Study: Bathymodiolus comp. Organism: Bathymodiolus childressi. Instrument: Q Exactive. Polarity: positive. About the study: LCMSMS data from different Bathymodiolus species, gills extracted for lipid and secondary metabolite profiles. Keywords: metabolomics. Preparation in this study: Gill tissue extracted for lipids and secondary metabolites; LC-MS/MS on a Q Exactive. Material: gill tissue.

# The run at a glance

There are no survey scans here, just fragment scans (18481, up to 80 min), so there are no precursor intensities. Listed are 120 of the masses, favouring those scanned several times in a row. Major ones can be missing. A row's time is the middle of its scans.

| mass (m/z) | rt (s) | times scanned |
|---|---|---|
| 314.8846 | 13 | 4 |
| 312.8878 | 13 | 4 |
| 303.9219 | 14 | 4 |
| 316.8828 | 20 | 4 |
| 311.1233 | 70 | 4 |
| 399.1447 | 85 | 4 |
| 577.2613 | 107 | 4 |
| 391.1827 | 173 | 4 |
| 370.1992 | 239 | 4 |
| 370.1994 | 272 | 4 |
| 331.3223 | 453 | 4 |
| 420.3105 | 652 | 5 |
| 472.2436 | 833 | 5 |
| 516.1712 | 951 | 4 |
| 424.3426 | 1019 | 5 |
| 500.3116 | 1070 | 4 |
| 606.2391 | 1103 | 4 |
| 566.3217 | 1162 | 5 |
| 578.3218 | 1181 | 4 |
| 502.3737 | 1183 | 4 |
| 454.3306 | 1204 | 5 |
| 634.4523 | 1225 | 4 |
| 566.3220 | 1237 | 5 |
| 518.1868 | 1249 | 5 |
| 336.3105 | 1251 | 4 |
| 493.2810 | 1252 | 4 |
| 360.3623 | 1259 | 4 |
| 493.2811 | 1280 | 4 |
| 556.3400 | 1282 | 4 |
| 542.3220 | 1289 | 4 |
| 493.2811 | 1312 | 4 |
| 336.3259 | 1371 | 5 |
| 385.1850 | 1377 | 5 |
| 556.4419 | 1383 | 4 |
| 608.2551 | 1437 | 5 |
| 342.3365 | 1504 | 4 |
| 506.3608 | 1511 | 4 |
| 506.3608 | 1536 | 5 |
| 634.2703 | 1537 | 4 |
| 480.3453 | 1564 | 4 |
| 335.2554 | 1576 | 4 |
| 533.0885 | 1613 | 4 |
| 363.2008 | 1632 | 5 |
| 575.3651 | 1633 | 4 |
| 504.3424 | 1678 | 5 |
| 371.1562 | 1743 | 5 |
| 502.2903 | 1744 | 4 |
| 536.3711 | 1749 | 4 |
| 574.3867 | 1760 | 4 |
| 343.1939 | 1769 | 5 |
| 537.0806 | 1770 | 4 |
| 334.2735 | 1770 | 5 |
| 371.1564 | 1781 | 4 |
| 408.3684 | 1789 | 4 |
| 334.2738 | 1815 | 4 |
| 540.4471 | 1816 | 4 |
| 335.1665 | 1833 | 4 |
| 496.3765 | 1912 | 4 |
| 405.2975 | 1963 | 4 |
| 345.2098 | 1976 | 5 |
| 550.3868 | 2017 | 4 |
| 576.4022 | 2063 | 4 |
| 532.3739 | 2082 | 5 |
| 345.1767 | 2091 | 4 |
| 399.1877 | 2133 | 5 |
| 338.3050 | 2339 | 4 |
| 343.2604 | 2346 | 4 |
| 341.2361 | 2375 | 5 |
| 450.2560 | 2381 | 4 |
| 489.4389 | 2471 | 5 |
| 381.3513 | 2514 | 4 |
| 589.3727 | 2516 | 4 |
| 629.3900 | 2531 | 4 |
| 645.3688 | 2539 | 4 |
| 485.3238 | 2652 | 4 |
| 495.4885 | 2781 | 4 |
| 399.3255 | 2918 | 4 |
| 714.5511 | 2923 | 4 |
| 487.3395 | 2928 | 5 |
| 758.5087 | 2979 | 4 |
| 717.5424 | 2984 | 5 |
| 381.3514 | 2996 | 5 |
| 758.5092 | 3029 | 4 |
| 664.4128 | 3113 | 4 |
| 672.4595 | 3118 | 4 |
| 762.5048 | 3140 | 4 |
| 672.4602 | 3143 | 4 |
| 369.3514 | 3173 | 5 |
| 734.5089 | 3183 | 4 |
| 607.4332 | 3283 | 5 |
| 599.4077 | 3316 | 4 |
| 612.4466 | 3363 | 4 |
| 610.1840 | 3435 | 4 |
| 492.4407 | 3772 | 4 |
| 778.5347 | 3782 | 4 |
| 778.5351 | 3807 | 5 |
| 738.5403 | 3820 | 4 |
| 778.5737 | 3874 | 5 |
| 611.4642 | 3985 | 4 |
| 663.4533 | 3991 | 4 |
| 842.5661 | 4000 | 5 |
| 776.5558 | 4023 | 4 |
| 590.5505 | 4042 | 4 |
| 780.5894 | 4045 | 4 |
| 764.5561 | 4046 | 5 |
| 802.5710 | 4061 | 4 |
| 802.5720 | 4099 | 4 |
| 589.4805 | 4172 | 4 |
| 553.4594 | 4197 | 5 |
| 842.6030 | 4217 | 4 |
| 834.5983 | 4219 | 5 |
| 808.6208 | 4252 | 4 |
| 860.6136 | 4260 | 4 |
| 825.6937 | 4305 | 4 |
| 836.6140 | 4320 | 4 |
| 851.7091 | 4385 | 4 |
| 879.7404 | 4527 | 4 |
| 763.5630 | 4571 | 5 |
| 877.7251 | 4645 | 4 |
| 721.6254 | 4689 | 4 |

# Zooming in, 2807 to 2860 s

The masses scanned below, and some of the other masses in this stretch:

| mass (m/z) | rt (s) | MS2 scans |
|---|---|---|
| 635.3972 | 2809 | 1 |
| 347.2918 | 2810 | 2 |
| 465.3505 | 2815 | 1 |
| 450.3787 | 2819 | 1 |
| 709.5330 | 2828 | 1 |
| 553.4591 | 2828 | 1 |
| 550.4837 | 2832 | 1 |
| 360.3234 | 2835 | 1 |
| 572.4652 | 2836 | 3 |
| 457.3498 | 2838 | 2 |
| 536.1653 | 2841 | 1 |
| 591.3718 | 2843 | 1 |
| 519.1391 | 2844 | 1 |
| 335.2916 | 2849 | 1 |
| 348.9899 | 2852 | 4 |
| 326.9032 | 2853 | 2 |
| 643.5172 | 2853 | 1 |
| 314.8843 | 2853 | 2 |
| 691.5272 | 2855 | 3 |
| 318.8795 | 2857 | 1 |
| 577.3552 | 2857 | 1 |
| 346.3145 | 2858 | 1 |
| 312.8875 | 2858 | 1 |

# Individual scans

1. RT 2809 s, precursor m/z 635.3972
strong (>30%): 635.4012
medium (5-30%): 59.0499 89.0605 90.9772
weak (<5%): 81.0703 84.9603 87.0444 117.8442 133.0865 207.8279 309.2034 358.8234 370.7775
Low-mass fragments fit 133.0865 C6H13O3+, 89.0605 C4H9O2+, 87.0444 C4H7O2+, 81.0703 C6H9+, 59.0499 C3H7O+. Often a marker: 133.0865 (polyethylene glycol unit), 89.0605 (polyethylene glycol unit); isomers are possible. No confident formula. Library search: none.

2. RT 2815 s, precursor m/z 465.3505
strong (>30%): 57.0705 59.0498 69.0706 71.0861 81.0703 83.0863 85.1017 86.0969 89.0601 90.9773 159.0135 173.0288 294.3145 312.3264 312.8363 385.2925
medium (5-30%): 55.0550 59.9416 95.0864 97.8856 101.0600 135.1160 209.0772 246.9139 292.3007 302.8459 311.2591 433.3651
Low-mass fragments fit 101.0600 C5H9O2+, 89.0601 C4H9O2+, 86.0969 C5H12N+, 85.1017 C6H13+, 83.0863 C6H11+, 81.0703 C6H9+, 71.0861 C5H11+, 69.0706 C5H9+, 59.0498 C3H7O+, 57.0705 C4H9+. Often a marker: 89.0601 (polyethylene glycol unit), 86.0969 (leucine or isoleucine immonium); isomers are possible. No confident formula. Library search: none.

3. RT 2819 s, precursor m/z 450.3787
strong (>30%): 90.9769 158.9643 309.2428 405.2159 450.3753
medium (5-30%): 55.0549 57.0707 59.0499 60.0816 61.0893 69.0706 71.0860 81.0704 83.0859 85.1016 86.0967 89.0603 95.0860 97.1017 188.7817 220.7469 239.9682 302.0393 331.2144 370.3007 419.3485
Low-mass fragments fit 97.1017 C7H13+, 95.0860 C7H11+, 89.0603 C4H9O2+, 86.0967 C5H12N+, 85.1016 C6H13+, 83.0859 C6H11+, 81.0704 C6H9+, 71.0860 C5H11+, 69.0706 C5H9+, 59.0499 C3H7O+, 55.0549 C4H7+. Often a marker: 89.0603 (polyethylene glycol unit), 86.0967 (leucine or isoleucine immonium); isomers are possible. No confident formula. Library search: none.

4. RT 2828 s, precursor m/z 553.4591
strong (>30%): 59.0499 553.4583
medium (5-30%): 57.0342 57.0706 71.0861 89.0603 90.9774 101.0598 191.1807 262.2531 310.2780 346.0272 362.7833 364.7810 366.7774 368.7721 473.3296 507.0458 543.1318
Low-mass fragments fit 101.0598 C5H9O2+, 89.0603 C4H9O2+, 71.0861 C5H11+, 57.0706 C4H9+, 57.0342 C3H5O+. Often a marker: 89.0603 (polyethylene glycol unit); isomers are possible. No confident formula. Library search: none.

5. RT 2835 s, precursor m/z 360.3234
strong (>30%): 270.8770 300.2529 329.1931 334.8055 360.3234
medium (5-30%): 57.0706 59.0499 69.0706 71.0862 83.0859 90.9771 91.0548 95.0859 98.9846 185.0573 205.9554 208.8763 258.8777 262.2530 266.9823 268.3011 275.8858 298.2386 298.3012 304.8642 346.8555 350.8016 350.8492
The ion is C22H43NNaO+. Another ion of the same compound would help confirm this.

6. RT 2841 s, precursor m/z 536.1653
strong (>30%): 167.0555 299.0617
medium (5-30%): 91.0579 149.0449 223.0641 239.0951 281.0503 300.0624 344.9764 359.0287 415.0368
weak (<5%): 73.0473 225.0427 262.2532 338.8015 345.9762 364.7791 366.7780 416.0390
Reads as siloxane background ion.

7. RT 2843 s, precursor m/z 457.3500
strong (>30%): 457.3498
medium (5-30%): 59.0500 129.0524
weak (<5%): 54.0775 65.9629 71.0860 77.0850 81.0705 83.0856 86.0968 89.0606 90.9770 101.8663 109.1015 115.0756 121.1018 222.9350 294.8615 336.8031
Low-mass fragments fit 121.1018 C9H13+, 115.0756 C6H11O2+, 109.1015 C8H13+, 89.0606 C4H9O2+, 86.0968 C5H12N+, 83.0856 C6H11+, 81.0705 C6H9+, 71.0860 C5H11+. No confident formula. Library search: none.

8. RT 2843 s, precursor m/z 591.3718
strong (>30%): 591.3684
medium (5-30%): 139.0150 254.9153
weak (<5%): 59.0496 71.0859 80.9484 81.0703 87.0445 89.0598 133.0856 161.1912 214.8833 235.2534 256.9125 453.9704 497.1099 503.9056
Low-mass fragments fit 89.0598 C4H9O2+, 87.0445 C4H7O2+, 81.0703 C6H9+, 71.0859 C5H11+, 59.0496 C3H7O+. Often a marker: 89.0598 (polyethylene glycol unit); isomers are possible. No confident formula. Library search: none.

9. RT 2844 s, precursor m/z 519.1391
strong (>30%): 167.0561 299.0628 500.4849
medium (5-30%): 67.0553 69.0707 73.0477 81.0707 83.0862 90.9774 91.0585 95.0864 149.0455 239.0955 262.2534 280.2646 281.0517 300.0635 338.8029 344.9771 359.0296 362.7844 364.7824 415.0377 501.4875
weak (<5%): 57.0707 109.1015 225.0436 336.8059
Reads as metal adduct ion.

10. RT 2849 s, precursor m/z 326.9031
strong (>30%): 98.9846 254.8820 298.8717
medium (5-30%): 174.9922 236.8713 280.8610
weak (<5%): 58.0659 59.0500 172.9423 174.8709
Reads as inorganic or metal-containing ion.

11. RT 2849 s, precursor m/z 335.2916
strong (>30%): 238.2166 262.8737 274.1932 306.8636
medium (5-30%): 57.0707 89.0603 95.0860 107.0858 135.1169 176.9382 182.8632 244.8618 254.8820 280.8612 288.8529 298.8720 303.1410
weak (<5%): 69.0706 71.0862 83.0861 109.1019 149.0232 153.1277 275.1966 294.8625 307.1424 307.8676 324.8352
Low-mass fragments fit 135.1169 C10H15+, 107.0858 C8H11+, 95.0860 C7H11+, 89.0603 C4H9O2+. No confident formula. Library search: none.

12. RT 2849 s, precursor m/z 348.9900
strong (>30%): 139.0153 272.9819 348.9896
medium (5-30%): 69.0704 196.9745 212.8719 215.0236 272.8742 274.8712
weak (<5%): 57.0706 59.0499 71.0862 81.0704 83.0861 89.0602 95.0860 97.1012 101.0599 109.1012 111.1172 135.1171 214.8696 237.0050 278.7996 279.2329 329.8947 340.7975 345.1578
The ion is C9H18Cl3NaO4P+.

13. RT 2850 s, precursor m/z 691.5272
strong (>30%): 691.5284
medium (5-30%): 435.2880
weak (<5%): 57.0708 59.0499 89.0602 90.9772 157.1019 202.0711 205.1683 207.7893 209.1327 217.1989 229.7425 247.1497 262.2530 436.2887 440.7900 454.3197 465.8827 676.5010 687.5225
Ion formula probably C43H72NaO5+.
Fragment ions:
  57.0708 C4H9+
  59.0499 C3H7O+
  157.1019 C12H13+
  209.1327 C16H17+
  247.1497 C19H19+
  435.2880 C27H40NaO3+
  691.5284 C43H72NaO5+ (precursor)

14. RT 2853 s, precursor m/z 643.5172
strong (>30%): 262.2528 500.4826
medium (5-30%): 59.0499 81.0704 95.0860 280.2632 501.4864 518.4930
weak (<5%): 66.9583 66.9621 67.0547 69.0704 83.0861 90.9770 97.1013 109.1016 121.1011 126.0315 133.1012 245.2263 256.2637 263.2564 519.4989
The ion is C36H72N2O5P+.

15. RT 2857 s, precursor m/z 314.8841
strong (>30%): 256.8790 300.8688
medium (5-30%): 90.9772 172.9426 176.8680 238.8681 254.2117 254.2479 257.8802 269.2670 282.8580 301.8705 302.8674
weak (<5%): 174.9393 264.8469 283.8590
Reads as inorganic or metal-containing ion.

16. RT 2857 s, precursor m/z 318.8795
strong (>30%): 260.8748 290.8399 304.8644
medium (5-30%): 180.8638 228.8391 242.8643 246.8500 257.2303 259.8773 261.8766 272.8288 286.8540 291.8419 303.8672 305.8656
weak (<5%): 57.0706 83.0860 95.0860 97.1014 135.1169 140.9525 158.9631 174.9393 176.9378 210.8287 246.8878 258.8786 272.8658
Reads as inorganic or metal-containing ion.

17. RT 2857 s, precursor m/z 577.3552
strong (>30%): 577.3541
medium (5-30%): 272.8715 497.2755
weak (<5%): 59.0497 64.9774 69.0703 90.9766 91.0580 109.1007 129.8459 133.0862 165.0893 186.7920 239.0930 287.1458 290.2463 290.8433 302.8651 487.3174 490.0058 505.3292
Low-mass fragments fit 133.0862 C6H13O3+, 69.0703 C5H9+, 59.0497 C3H7O+. Often a marker: 133.0862 (polyethylene glycol unit); isomers are possible. No confident formula. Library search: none.

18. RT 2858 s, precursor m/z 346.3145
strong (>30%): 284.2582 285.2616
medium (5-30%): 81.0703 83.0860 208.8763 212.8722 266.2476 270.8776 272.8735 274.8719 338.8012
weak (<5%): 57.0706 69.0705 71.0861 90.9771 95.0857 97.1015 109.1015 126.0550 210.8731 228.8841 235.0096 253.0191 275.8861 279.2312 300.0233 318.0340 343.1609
Low-mass fragments fit 83.0860 C6H11+, 81.0703 C6H9+. No confident formula. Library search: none.

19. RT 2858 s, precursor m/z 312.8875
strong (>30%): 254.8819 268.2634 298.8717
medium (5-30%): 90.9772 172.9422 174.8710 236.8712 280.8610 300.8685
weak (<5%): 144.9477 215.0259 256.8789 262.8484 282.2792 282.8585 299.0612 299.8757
Reads as inorganic or metal-containing ion.

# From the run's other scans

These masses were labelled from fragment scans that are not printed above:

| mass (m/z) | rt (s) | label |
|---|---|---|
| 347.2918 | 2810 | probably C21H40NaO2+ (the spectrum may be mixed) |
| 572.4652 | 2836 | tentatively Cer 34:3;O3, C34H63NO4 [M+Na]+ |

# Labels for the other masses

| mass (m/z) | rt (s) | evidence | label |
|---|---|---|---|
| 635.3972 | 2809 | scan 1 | no label |
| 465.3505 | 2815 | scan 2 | no label |
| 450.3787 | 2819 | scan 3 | no label |
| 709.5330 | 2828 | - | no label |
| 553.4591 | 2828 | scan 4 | no label |
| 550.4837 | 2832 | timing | probably [M+H]+ of the molecule that gives 572.4652 (tentatively Cer 34:3;O3) |
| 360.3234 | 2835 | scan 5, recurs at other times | probably C22H43NNaO+ (perhaps background, or a peak's tail) |
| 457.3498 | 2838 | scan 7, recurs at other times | no label (perhaps background, or a peak's tail) |
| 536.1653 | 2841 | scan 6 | probably a siloxane background ion |
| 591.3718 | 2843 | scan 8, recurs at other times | no label (perhaps background, or a peak's tail) |
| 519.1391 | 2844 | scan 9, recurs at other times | probably a metal adduct ion (perhaps background, or a peak's tail) |
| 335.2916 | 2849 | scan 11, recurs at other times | no label (perhaps background, or a peak's tail) |
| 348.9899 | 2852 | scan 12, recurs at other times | probably C9H18Cl3NaO4P+ (perhaps background, or a peak's tail) |
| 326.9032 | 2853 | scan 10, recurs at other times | probably an inorganic or metal-containing ion (perhaps background, or a peak's tail) |
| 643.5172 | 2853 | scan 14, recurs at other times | probably C36H72N2O5P+ (perhaps background, or a peak's tail) |
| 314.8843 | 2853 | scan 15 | probably an inorganic or metal-containing ion |
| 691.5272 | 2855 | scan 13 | tentatively C43H72NaO5+ |
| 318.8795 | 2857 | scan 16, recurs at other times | probably an inorganic or metal-containing ion (perhaps background, or a peak's tail) |
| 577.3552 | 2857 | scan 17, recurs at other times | no label (perhaps background, or a peak's tail) |
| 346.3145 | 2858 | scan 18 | no label |
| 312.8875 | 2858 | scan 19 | probably an inorganic or metal-containing ion |

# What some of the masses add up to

- At 2836 s, 2 masses probably come from one molecule, tentatively Cer 34:3;O3 (C34H63NO4): 572.4652 [M+Na]+ and 550.4837 [M+H]+.